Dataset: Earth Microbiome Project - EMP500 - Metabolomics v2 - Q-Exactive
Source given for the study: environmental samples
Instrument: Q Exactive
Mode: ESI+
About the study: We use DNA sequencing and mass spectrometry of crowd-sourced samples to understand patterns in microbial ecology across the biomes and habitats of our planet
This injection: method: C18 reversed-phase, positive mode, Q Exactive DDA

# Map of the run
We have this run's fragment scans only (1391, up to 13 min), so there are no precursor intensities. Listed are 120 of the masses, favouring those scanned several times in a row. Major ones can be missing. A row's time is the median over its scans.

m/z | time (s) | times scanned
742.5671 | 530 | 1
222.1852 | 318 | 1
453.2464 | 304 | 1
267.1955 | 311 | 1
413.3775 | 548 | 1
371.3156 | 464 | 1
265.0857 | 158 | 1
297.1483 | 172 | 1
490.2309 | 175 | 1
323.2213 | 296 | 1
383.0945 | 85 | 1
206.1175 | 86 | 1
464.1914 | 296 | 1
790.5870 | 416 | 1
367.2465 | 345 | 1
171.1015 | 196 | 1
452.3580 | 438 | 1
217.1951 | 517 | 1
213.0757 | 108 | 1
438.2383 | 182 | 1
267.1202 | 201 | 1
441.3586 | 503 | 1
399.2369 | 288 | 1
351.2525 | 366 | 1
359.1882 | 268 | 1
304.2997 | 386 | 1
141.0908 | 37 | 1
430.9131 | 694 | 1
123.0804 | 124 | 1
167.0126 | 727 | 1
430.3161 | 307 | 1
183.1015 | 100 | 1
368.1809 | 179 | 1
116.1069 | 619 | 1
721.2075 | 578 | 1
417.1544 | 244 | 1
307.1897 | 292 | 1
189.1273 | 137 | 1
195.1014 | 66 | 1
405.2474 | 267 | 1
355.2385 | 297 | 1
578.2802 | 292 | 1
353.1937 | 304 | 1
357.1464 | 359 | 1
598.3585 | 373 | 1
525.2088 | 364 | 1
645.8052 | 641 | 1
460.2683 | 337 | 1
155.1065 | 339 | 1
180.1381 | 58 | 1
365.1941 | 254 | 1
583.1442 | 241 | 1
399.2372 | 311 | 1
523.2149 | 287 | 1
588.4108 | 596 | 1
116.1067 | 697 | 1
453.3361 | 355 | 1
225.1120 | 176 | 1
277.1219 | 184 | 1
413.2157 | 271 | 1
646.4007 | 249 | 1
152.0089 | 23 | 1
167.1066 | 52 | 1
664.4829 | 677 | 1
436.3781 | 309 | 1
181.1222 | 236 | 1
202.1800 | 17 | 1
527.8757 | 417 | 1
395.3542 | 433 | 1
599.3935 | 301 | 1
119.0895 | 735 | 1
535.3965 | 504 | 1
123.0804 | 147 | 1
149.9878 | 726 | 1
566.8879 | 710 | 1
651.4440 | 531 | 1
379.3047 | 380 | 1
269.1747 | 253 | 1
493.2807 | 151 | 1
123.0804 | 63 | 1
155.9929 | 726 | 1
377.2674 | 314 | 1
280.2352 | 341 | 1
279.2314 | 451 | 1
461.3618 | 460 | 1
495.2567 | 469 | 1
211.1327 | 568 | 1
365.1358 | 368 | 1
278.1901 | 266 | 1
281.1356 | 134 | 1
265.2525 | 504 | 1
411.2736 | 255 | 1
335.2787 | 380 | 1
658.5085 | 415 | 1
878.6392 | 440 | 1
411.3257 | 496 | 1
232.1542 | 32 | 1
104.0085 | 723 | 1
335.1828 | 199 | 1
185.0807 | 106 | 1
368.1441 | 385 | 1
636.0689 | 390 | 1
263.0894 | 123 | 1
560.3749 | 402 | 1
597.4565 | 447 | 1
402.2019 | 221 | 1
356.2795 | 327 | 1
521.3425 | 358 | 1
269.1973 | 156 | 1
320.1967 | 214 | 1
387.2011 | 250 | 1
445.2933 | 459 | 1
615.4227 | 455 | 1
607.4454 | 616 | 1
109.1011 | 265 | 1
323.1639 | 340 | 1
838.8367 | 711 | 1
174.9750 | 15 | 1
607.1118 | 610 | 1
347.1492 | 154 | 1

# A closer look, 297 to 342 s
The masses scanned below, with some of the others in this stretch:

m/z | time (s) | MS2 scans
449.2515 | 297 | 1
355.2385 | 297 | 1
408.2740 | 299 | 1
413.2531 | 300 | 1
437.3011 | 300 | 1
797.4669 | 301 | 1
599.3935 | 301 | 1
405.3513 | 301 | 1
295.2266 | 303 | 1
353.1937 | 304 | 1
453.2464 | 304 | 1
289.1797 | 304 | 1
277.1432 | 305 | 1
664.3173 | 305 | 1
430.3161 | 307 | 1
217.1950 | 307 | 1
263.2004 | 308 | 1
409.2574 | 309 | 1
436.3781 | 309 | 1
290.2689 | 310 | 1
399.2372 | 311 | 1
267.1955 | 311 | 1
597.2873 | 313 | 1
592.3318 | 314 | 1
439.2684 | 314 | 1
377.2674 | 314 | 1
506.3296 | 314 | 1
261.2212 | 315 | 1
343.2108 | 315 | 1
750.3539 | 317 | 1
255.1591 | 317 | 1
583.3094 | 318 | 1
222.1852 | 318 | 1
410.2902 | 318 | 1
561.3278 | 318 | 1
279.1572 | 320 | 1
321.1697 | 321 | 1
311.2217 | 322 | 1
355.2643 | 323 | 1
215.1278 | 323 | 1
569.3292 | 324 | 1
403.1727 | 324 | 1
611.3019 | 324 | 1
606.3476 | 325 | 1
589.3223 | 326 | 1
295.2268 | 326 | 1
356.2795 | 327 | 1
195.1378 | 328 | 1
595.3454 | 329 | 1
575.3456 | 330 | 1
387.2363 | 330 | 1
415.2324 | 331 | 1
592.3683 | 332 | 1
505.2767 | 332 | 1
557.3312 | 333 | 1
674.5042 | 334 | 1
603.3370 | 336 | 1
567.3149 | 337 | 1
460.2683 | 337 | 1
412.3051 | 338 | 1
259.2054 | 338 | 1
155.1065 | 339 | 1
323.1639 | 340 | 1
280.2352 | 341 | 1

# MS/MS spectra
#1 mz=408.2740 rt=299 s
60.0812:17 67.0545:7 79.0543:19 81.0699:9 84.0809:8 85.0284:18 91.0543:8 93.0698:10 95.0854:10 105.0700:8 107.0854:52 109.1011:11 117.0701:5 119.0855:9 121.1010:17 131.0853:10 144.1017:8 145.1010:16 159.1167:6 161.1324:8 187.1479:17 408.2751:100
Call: Ion formula C23H38NO5+; adduct and structure open. Estimated probability 0.99.
Annotated peaks: 60.0812: C3H10N+ | 67.0545: C5H7+ | 79.0543: C6H7+ | 81.0699: C6H9+ | 84.0809: C5H10N+ | 85.0284: C4H5O2+ | 91.0543: C7H7+ | 93.0698: C7H9+ | 95.0854: C7H11+ | 105.0700: C8H9+ | 107.0854: C8H11+ | 109.1011: C8H13+ | 117.0701: C9H9+ | 119.0855: C9H11+ | 121.1010: C9H13+ | 131.0853: C10H11+ | 144.1017: C7H14NO2+ | 145.1010: C11H13+ | 159.1167: C12H15+ | 161.1324: C12H17+ | 187.1479: C14H19+ | 408.2751: precursor

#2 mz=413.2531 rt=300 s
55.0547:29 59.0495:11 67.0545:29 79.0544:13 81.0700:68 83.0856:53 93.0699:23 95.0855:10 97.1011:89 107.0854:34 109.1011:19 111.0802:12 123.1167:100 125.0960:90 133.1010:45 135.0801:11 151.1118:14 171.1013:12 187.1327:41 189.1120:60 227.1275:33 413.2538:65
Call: Ion formula probably C22H37O7+. Estimated probability 0.56.
Annotated peaks: 55.0547: C4H7+ | 59.0495: C3H7O+ | 67.0545: C5H7+ | 79.0544: C6H7+ | 81.0700: C6H9+ | 83.0856: C6H11+ | 93.0699: C7H9+ | 95.0855: C7H11+ | 97.1011: C7H13+ | 107.0854: C8H11+ | 109.1011: C8H13+ | 111.0802: C7H11O+ | 123.1167: C9H15+ | 125.0960: C8H13O+ | 133.1010: C10H13+ | 135.0801: C9H11O+ | 151.1118: C10H15O+ | 171.1013: C9H15O3+ | 187.1327: C10H19O3+ | 189.1120: C9H17O4+ | 227.1275: C12H19O4+ | 413.2538: precursor

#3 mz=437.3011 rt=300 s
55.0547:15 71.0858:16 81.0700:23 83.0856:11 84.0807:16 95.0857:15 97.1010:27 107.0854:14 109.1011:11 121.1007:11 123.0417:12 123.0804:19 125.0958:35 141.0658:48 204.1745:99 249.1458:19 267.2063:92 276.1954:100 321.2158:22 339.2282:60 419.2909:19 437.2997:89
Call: Ion formula probably C24H41N2O5+. Estimated probability 0.64.
Annotated peaks: 55.0547: C4H7+ | 71.0858: C5H11+ | 81.0700: C6H9+ | 83.0856: C6H11+ | 84.0807: C5H10N+ | 95.0857: C7H11+ | 97.1010: C7H13+ | 107.0854: C8H11+ | 109.1011: C8H13+ | 121.1007: C9H13+ | 123.0804: C8H11O+ | 125.0958: C8H13O+ | 141.0658: C6H9N2O2+ | 204.1745: C14H22N+ | 267.2063: C15H27N2O2+ | 276.1954: C17H26NO2+ | 339.2282: C18H31N2O4+ (C6H10O lost) | 419.2909: C24H39N2O4+ (H2O lost) | 437.2997: precursor

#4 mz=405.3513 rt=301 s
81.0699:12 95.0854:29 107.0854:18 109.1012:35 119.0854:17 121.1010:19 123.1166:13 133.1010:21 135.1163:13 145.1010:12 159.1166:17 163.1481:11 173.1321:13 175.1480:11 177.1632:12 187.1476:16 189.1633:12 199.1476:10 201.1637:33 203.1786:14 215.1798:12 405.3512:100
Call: Ion formula C30H45+; adduct and structure open. Estimated probability 0.98.
Annotated peaks: 81.0699: C6H9+ | 95.0854: C7H11+ | 107.0854: C8H11+ | 109.1012: C8H13+ | 119.0854: C9H11+ | 121.1010: C9H13+ | 123.1166: C9H15+ | 133.1010: C10H13+ | 135.1163: C10H15+ | 145.1010: C11H13+ | 159.1166: C12H15+ | 163.1481: C12H19+ | 173.1321: C13H17+ | 175.1480: C13H19+ | 177.1632: C13H21+ | 187.1476: C14H19+ | 189.1633: C14H21+ | 199.1476: C15H19+ | 201.1637: C15H21+ | 203.1786: C15H23+ | 215.1798: C16H23+ | 405.3512: precursor

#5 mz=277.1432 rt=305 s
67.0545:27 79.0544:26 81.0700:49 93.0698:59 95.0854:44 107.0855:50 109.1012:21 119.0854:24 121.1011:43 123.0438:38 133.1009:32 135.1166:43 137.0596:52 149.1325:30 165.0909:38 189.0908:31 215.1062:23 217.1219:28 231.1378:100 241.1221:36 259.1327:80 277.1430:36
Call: Ion formula C16H21O4+; adduct and structure open. Estimated probability 0.99.
Annotated peaks: 67.0545: C5H7+ | 79.0544: C6H7+ | 81.0700: C6H9+ | 93.0698: C7H9+ | 95.0854: C7H11+ | 107.0855: C8H11+ | 109.1012: C8H13+ | 119.0854: C9H11+ | 121.1011: C9H13+ | 123.0438: C7H7O2+ | 133.1009: C10H13+ | 135.1166: C10H15+ | 137.0596: C8H9O2+ | 149.1325: C11H17+ | 165.0909: C10H13O2+ | 189.0908: C12H13O2+ (C4H8O2 lost) | 215.1062: C14H15O2+ (C2H6O2 lost) | 217.1219: C14H17O2+ (C2H4O2 lost) | 231.1378: C15H19O2+ (CH2O2 lost) | 241.1221: C16H17O2+ (2 H2O lost) | 259.1327: C16H19O3+ (H2O lost) | 277.1430: precursor
Chance of each structure: CC1=C(C)C(=O)C(CCC2(C)CCC(=O)O2)=C(C)C1=O as [M+H]+: 0.11 | CC(=CCC1=C(C)C(=O)C(C)=C(C)C1=O)CCC(=O)O as [M+H]+: 0.07 | Tocopheronic acid, CC1=C(C)C(=O)C(CCC(C)(O)CCC(=O)O)=C(C)C1=O as [M+H-H2O]+: 0.06 | none of these: 0.76

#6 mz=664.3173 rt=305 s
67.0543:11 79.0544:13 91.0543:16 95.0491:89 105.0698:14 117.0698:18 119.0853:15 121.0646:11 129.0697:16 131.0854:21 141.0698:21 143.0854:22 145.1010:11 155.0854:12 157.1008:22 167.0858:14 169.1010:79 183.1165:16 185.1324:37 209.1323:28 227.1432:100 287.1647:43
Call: C30H50NO15+; most likely C30H46O15 as [M+NH4]+. No structure assigned. Estimated probability 0.92.
Annotated peaks: 67.0543: C5H7+ | 79.0544: C6H7+ | 91.0543: C7H7+ | 95.0491: C6H7O+ | 105.0698: C8H9+ | 117.0698: C9H9+ | 119.0853: C9H11+ | 121.0646: C8H9O+ | 129.0697: C10H9+ | 131.0854: C10H11+ | 141.0698: C11H9+ | 143.0854: C11H11+ | 145.1010: C11H13+ | 155.0854: C12H11+ | 157.1008: C12H13+ | 167.0858: C13H11+ | 169.1010: C13H13+ | 183.1165: C14H15+ | 185.1324: C14H17+ | 209.1323: C16H17+ | 227.1432: C16H19O+ | 287.1647: C18H23O3+

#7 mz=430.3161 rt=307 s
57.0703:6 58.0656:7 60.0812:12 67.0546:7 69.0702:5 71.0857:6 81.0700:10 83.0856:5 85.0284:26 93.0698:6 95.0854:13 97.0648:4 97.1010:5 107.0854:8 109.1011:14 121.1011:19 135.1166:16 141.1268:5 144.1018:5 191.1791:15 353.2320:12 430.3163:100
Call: CAR 16:1;O2, C23H43NO6, [M+H]+; acylcarnitine by its class-specific fragments. The places of the oxygens and of any double bond are not determined.
Annotated peaks: 57.0703: C4H9+ | 58.0656: C3H8N+ | 60.0812: C3H10N+ | 67.0546: C5H7+ | 69.0702: C5H9+ | 71.0857: C5H11+ | 81.0700: C6H9+ | 83.0856: C6H11+ | 85.0284: C4H5O2+ | 93.0698: C7H9+ | 95.0854: C7H11+ | 97.0648: C6H9O+ | 97.1010: C7H13+ | 107.0854: C8H11+ | 109.1011: C8H13+ | 121.1011: C9H13+ | 135.1166: C10H15+ | 141.1268: C9H17O+ | 144.1018: C7H14NO2+ | 191.1791: C14H23+ | 353.2320: C20H33O5+ | 430.3163: precursor

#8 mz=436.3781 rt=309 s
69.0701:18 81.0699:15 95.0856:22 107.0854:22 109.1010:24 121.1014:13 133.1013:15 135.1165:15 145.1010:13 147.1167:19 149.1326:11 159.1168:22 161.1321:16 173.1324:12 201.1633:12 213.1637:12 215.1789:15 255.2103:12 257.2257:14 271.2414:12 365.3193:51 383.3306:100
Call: Ion formula C27H50NO3+; adduct and structure open. Estimated probability 1.00.
Annotated peaks: 69.0701: C5H9+ | 81.0699: C6H9+ | 95.0856: C7H11+ | 107.0854: C8H11+ | 109.1010: C8H13+ | 121.1014: C9H13+ | 133.1013: C10H13+ | 135.1165: C10H15+ | 145.1010: C11H13+ | 147.1167: C11H15+ | 149.1326: C11H17+ | 159.1168: C12H15+ | 161.1321: C12H17+ | 173.1324: C13H17+ | 201.1633: C15H21+ | 213.1637: C16H21+ | 215.1789: C16H23+ | 365.3193: C27H41+ | 383.3306: C27H43O+ (2 H2O + NH3 lost)
Chance of each structure for C27H46O3 [M+NH4]+: CC(C)=CCCC(C)C1CCC2C3C(O)CC4CC(O)CCC4(C)C3CC(O)C12C: 0.16 | none of these: 0.84

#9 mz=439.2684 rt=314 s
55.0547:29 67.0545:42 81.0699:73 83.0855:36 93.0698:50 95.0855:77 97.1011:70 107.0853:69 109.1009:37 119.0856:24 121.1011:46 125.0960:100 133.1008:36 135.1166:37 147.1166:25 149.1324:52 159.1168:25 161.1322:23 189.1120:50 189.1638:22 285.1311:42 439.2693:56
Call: Ion formula C24H39O7+; adduct and structure open. Another ion of the same compound would help confirm this. Estimated probability 0.91.
Annotated peaks: 55.0547: C4H7+ | 67.0545: C5H7+ | 81.0699: C6H9+ | 83.0855: C6H11+ | 93.0698: C7H9+ | 95.0855: C7H11+ | 97.1011: C7H13+ | 107.0853: C8H11+ | 109.1009: C8H13+ | 119.0856: C9H11+ | 121.1011: C9H13+ | 125.0960: C8H13O+ | 133.1008: C10H13+ | 135.1166: C10H15+ | 147.1166: C11H15+ | 149.1324: C11H17+ | 159.1168: C12H15+ | 161.1322: C12H17+ | 189.1120: C9H17O4+ | 189.1638: C14H21+ | 439.2693: precursor

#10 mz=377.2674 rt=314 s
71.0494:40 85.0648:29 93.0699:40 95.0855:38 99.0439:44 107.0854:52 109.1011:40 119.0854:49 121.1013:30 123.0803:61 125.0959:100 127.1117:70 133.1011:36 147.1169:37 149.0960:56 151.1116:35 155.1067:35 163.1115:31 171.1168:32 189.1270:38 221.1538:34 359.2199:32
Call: Ion formula probably C23H37O4+. Another ion of the same compound would help confirm this. Estimated probability 0.77.
Annotated peaks: 71.0494: C4H7O+ | 85.0648: C5H9O+ | 93.0699: C7H9+ | 95.0855: C7H11+ | 99.0439: C5H7O2+ | 107.0854: C8H11+ | 109.1011: C8H13+ | 119.0854: C9H11+ | 121.1013: C9H13+ | 123.0803: C8H11O+ | 125.0959: C8H13O+ | 127.1117: C8H15O+ | 133.1011: C10H13+ | 147.1169: C11H15+ | 149.0960: C10H13O+ | 151.1116: C10H15O+ | 155.1067: C9H15O2+ | 163.1115: C11H15O+ | 171.1168: C13H15+ | 189.1270: C13H17O+ | 221.1538: C14H21O2+

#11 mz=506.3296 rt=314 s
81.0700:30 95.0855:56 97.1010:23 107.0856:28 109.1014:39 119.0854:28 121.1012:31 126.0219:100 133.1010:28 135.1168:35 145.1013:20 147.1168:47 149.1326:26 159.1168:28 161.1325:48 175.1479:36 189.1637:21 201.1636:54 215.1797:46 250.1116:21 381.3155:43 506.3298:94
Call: Level 3: related to the [M+H-2H2O]+ ion of Taurochenodeoxycholic acid, CC(CCC(O)=NCCS(=O)(=O)O)C1CCC2C3C(O)CC4CC(O)CCC4(C)C3CCC12C, with +C3H6 (+42.0470 Da). (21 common, 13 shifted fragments) That gives C29H48NO4S+. Treat the relationship as a lead only.
Annotated peaks: 81.0700: C6H9+ | 95.0855: C7H11+ | 97.1010: C7H13+ | 107.0856: C8H11+ | 109.1014: C8H13+ | 119.0854: C9H11+ | 121.1012: C9H13+ | 126.0219: C2H8NO3S+ | 133.1010: C10H13+ | 135.1168: C10H15+ | 145.1013: C11H13+ | 147.1168: C11H15+ | 149.1326: C11H17+ | 159.1168: C12H15+ | 161.1325: C12H17+ | 175.1479: C13H19+ | 189.1637: C14H21+ | 201.1636: C15H21+ | 215.1797: C16H23+ | 506.3298: precursor

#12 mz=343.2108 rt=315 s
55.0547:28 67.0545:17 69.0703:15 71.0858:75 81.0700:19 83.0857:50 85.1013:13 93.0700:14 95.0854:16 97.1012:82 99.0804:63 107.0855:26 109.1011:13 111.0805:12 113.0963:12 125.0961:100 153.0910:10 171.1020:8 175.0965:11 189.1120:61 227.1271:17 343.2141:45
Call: Ion formula probably C18H31O6+. Another ion of the same compound would help confirm this. Estimated probability 0.86.
Annotated peaks: 55.0547: C4H7+ | 67.0545: C5H7+ | 69.0703: C5H9+ | 71.0858: C5H11+ | 81.0700: C6H9+ | 83.0857: C6H11+ | 85.1013: C6H13+ | 93.0700: C7H9+ | 95.0854: C7H11+ | 97.1012: C7H13+ | 99.0804: C6H11O+ | 107.0855: C8H11+ | 109.1011: C8H13+ | 111.0805: C7H11O+ | 113.0963: C7H13O+ | 125.0961: C8H13O+ | 153.0910: C9H13O2+ | 171.1020: C9H15O3+ | 175.0965: C8H15O4+ | 189.1120: C9H17O4+ | 227.1271: C12H19O4+ | 343.2141: precursor

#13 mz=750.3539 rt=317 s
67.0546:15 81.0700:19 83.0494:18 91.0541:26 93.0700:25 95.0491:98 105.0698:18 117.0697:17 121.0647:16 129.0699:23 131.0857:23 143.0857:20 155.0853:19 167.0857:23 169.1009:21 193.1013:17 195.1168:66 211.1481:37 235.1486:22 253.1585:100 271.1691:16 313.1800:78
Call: C34H56NO17+; most likely C34H52O17 as [M+NH4]+. No structure assigned. Estimated probability 0.75.
Annotated peaks: 67.0546: C5H7+ | 81.0700: C6H9+ | 83.0494: C5H7O+ | 91.0541: C7H7+ | 93.0700: C7H9+ | 95.0491: C6H7O+ | 105.0698: C8H9+ | 117.0697: C9H9+ | 121.0647: C8H9O+ | 129.0699: C10H9+ | 131.0857: C10H11+ | 143.0857: C11H11+ | 155.0853: C12H11+ | 167.0857: C13H11+ | 169.1009: C13H13+ | 193.1013: C15H13+ | 195.1168: C15H15+ | 211.1481: C16H19+ | 235.1486: C18H19+ | 253.1585: C18H21O+ | 271.1691: C18H23O2+ | 313.1800: C20H25O3+

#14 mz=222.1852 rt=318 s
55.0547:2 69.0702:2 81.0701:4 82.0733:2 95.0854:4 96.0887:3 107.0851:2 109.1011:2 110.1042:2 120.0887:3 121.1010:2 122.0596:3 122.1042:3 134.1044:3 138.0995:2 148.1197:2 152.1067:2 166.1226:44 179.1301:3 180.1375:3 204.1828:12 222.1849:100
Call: Ion formula C14H24NO+; adduct and structure open. Estimated probability 0.95.
Annotated peaks: 55.0547: C4H7+ | 69.0702: C5H9+ | 81.0701: C6H9+ | 95.0854: C7H11+ | 107.0851: C8H11+ | 109.1011: C8H13+ | 121.1010: C9H13+ | 122.0596: C7H8NO+ | 152.1067: C9H14NO+ (C5H10 lost) | 166.1226: C10H16NO+ (C4H8 lost) | 180.1375: C11H18NO+ (C3H6 lost) | 222.1849: precursor

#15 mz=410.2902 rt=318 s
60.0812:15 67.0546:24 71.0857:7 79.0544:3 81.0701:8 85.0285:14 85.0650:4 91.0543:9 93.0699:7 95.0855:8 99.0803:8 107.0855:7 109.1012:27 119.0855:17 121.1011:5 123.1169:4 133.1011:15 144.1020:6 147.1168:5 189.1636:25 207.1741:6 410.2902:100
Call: Lipid: CAR 16:3;O (C23H39NO5, [M+H]+). The places of the oxygens and of any double bond are not determined.
Annotated peaks: 60.0812: C3H10N+ | 67.0546: C5H7+ | 71.0857: C5H11+ | 79.0544: C6H7+ | 81.0701: C6H9+ | 85.0285: C4H5O2+ | 85.0650: C5H9O+ | 91.0543: C7H7+ | 93.0699: C7H9+ | 95.0855: C7H11+ | 99.0803: C6H11O+ | 107.0855: C8H11+ | 109.1012: C8H13+ | 119.0855: C9H11+ | 121.1011: C9H13+ | 123.1169: C9H15+ | 133.1011: C10H13+ | 144.1020: C7H14NO2+ | 147.1168: C11H15+ | 189.1636: C14H21+ | 207.1741: C14H23O+ | 410.2902: precursor

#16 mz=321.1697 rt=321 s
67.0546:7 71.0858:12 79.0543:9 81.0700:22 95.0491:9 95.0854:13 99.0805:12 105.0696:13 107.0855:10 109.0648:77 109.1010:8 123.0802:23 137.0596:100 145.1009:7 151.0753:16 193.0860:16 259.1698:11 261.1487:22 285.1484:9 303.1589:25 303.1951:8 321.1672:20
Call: Ion formula C18H25O5+; adduct and structure open. Estimated probability 0.99.
Annotated peaks: 67.0546: C5H7+ | 71.0858: C5H11+ | 79.0543: C6H7+ | 81.0700: C6H9+ | 95.0491: C6H7O+ | 95.0854: C7H11+ | 99.0805: C6H11O+ | 105.0696: C8H9+ | 107.0855: C8H11+ | 109.0648: C7H9O+ | 109.1010: C8H13+ | 123.0802: C8H11O+ | 137.0596: C8H9O2+ | 145.1009: C11H13+ | 151.0753: C9H11O2+ | 193.0860: C11H13O3+ | 259.1698: C17H23O2+ (CH2O3 lost) | 261.1487: C16H21O3+ (C2H4O2 lost) | 285.1484: C18H21O3+ (2 H2O lost) | 303.1589: C18H23O4+ (H2O lost) | 321.1672: precursor

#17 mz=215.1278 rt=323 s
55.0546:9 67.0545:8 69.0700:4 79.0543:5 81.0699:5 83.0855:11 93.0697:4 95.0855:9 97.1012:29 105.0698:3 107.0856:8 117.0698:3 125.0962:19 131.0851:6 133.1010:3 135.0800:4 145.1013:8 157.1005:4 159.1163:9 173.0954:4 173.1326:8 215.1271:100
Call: Ion formula C11H19O4+; adduct and structure open. Estimated probability 1.00.
Annotated peaks: 55.0546: C4H7+ | 67.0545: C5H7+ | 69.0700: C5H9+ | 79.0543: C6H7+ | 81.0699: C6H9+ | 83.0855: C6H11+ | 93.0697: C7H9+ | 95.0855: C7H11+ | 97.1012: C7H13+ | 105.0698: C8H9+ | 107.0856: C8H11+ | 117.0698: C9H9+ | 125.0962: C8H13O+ (C3H6O3 lost) | 131.0851: C10H11+ | 133.1010: C10H13+ | 135.0800: C9H11O+ | 215.1271: precursor
Chance of each structure: Ethylene azelate, O=C1CCCCCCCC(=O)OCCO1 as [M+H]+: 0.16 | 9-(2-hydroxyethoxy)-9-oxononanoic acid, O=C(O)CCCCCCCC(=O)OCCO as [M+H-H2O]+ (in silico): 0.08 | none of these: 0.76

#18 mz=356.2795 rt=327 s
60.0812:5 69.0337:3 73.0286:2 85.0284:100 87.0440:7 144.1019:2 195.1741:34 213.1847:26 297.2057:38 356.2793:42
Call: Fragments are those of a acylcarnitine. Mass fits CAR 13:1, C20H37NO4, as [M+H]+.
Annotated peaks: 60.0812: C3H10N+ | 85.0284: C4H5O2+ | 87.0440: C4H7O2+ | 195.1741: C13H23O+ | 213.1847: C13H25O2+ | 297.2057: C17H29O4+ (C3H9N lost) | 356.2793: precursor

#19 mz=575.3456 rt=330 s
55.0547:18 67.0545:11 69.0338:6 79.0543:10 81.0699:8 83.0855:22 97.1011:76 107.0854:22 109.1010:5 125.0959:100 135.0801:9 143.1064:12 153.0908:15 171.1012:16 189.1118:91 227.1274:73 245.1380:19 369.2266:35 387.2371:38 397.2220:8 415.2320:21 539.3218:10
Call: By mass alone: 171.1012 C9H15O3+, 153.0908 C9H13O2+, 143.1064 C8H15O2+, 135.0801 C9H11O+, 125.0959 C8H13O+, 107.0854 C8H11+, 97.1011 C7H13+, 83.0855 C6H11+, 81.0699 C6H9+, 79.0543 C6H7+, 69.0338 C4H5O+, 67.0545 C5H7+, 55.0547 C4H7+. Formula candidates: C33H48N2NaO5+ 0.21. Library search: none.

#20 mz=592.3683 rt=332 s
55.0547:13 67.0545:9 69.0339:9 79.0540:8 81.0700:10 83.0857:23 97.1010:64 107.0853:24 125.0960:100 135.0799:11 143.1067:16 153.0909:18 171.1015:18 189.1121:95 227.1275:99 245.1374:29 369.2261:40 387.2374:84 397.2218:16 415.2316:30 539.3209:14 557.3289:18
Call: C29H54NO11+; most likely C29H50O11 as [M+NH4]+. No structure assigned. Estimated probability 0.99.
Annotated peaks: 55.0547: C4H7+ | 67.0545: C5H7+ | 69.0339: C4H5O+ | 79.0540: C6H7+ | 81.0700: C6H9+ | 83.0857: C6H11+ | 97.1010: C7H13+ | 107.0853: C8H11+ | 125.0960: C8H13O+ | 135.0799: C9H11O+ | 143.1067: C8H15O2+ | 153.0909: C9H13O2+ | 171.1015: C9H15O3+ | 189.1121: C9H17O4+ | 227.1275: C12H19O4+ | 245.1374: C12H21O5+ | 369.2261: C20H33O6+ | 387.2374: C20H35O7+ | 415.2316: C21H35O8+ | 539.3209: C29H47O9+ (2 H2O + NH3 lost)

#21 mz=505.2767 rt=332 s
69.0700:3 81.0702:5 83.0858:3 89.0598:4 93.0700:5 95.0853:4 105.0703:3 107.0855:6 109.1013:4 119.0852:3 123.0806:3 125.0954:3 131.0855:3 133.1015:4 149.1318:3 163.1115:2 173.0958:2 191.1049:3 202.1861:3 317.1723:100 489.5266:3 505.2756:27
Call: C26H42NaO8+; most likely C26H42O8 as [M+Na]+. No structure assigned. Estimated probability 0.91.
Annotated peaks: 81.0702: C6H9+ | 89.0598: C4H9O2+ | 93.0700: C7H9+ | 95.0853: C7H11+ | 107.0855: C8H11+ | 109.1013: C8H13+ | 317.1723: C17H26NaO4+ | 505.2756: precursor

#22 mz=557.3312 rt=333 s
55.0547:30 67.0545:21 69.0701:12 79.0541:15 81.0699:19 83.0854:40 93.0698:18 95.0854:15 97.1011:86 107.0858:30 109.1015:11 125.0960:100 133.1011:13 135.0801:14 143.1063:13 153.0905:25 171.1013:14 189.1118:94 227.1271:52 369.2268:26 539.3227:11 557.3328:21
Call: Appears at about the same time as scan 20, and together they fit one molecule, C29H50O11, as [M+NH4]+ there and [M+H-H2O]+ here. So this ion is probably C29H49O10+.
Annotated peaks: 55.0547: C4H7+ | 67.0545: C5H7+ | 69.0701: C5H9+ | 79.0541: C6H7+ | 81.0699: C6H9+ | 83.0854: C6H11+ | 93.0698: C7H9+ | 95.0854: C7H11+ | 97.1011: C7H13+ | 107.0858: C8H11+ | 109.1015: C8H13+ | 125.0960: C8H13O+ | 133.1011: C10H13+ | 135.0801: C9H11O+ | 143.1063: C8H15O2+ | 153.0905: C9H13O2+ | 171.1013: C9H15O3+ | 189.1118: C9H17O4+ | 227.1271: C12H19O4+ | 369.2268: C20H33O6+ | 539.3227: C29H47O9+ (H2O lost) | 557.3328: precursor

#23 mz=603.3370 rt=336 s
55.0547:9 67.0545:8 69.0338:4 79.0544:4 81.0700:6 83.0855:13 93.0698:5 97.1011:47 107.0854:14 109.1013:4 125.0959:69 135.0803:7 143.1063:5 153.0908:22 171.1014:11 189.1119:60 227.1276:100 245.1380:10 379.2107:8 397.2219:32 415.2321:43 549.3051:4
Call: Ion formula C30H51O12+; adduct and structure open. Estimated probability 0.97.
Annotated peaks: 55.0547: C4H7+ | 67.0545: C5H7+ | 81.0700: C6H9+ | 83.0855: C6H11+ | 93.0698: C7H9+ | 97.1011: C7H13+ | 107.0854: C8H11+ | 125.0959: C8H13O+ | 135.0803: C9H11O+ | 143.1063: C8H15O2+ | 153.0908: C9H13O2+ | 171.1014: C9H15O3+ | 189.1119: C9H17O4+ | 227.1276: C12H19O4+ | 245.1380: C12H21O5+ | 379.2107: C21H31O6+ | 397.2219: C21H33O7+ | 415.2321: C21H35O8+

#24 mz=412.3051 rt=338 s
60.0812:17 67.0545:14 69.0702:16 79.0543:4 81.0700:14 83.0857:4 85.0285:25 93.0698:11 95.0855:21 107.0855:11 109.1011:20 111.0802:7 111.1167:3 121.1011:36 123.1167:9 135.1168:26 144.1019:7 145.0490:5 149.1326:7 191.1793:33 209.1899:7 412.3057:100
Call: Lipid: CAR 16:2;O (C23H41NO5, [M+H]+).
Annotated peaks: 60.0812: C3H10N+ | 67.0545: C5H7+ | 69.0702: C5H9+ | 79.0543: C6H7+ | 81.0700: C6H9+ | 83.0857: C6H11+ | 85.0285: C4H5O2+ | 93.0698: C7H9+ | 95.0855: C7H11+ | 107.0855: C8H11+ | 109.1011: C8H13+ | 111.0802: C7H11O+ | 111.1167: C8H15+ | 121.1011: C9H13+ | 123.1167: C9H15+ | 135.1168: C10H15+ | 144.1019: C7H14NO2+ | 145.0490: C6H9O4+ | 149.1326: C11H17+ | 191.1793: C14H23+ | 209.1899: C14H25O+ | 412.3057: precursor

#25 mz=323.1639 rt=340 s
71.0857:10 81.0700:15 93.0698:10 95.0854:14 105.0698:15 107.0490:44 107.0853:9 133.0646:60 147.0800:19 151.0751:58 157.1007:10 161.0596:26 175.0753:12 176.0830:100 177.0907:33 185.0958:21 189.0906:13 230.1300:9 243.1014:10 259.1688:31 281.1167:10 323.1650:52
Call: Level 4: C21H23O3+.
Annotated peaks: 71.0857: C5H11+ | 81.0700: C6H9+ | 93.0698: C7H9+ | 95.0854: C7H11+ | 105.0698: C8H9+ | 107.0490: C7H7O+ | 107.0853: C8H11+ | 133.0646: C9H9O+ | 147.0800: C10H11O+ | 151.0751: C9H11O2+ | 157.1007: C12H13+ | 161.0596: C10H9O2+ | 175.0753: C11H11O2+ | 176.0830: C11H12O2+• | 177.0907: C11H13O2+ | 185.0958: C13H13O+ | 189.0906: C12H13O2+ | 243.1014: C15H15O3+ (C6H8 lost) | 281.1167: C18H17O3+ (C3H6 lost) | 323.1650: precursor

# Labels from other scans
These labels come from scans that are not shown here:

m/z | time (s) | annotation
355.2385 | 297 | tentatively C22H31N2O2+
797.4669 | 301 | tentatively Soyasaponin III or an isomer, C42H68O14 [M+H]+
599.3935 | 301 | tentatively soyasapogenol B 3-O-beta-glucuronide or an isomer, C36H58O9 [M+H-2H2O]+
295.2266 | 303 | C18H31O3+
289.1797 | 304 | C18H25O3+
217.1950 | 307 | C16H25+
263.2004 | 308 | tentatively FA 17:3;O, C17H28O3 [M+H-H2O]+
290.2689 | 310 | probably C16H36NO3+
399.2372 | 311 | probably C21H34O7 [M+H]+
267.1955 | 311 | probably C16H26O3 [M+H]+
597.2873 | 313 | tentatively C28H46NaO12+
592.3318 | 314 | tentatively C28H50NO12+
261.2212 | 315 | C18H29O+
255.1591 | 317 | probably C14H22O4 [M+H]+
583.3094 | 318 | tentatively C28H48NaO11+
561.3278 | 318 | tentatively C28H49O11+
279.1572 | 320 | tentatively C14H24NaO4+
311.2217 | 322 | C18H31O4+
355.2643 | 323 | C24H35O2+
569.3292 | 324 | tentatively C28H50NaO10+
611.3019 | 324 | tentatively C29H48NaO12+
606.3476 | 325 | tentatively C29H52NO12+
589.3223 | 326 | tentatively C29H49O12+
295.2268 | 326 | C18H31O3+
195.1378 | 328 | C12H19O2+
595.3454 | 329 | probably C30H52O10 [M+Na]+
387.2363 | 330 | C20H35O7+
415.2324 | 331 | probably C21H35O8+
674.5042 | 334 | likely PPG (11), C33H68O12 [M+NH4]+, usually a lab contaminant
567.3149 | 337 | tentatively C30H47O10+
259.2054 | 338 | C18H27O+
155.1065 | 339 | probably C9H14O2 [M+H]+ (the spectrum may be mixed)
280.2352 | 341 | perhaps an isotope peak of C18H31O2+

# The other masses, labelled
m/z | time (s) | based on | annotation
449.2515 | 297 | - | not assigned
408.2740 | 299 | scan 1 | C23H38NO5+
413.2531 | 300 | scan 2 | tentatively C22H37O7+
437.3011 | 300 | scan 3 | tentatively C24H41N2O5+
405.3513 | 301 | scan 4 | C30H45+
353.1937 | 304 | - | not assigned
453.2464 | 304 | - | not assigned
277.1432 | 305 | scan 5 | C16H21O4+
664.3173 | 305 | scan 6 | probably C30H46O15 [M+NH4]+
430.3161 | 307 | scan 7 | CAR 16:1;O2, C23H43NO6 [M+H]+
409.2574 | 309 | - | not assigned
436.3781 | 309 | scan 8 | C27H50NO3+
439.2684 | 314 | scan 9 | probably C24H39O7+
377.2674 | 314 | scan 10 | tentatively C23H37O4+
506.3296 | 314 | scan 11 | C29H48NO4S+
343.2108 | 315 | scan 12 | tentatively C18H31O6+
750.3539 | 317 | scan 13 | probably C34H52O17 [M+NH4]+
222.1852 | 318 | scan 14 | C14H24NO+
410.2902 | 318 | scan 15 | CAR 16:3;O, C23H39NO5 [M+H]+
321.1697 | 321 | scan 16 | C18H25O5+
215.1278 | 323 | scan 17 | C11H19O4+
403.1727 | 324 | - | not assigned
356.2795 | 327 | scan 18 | CAR 13:1, C20H37NO4 [M+H]+
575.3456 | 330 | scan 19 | not assigned
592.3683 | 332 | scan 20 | probably C29H50O11 [M+NH4]+
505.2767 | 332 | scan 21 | probably C26H42O8 [M+Na]+
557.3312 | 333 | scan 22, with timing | probably [M+H-H2O]+ of the molecule that gives 592.3683 (C29H50O11)
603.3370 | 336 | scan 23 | C30H51O12+
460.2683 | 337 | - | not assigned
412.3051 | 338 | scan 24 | CAR 16:2;O, C23H41NO5 [M+H]+
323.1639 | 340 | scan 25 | C21H23O3+

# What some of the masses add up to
- At 332 s, 2 masses probably come from one molecule, C29H50O11: 592.3683 [M+NH4]+ and 557.3312 [M+H-H2O]+.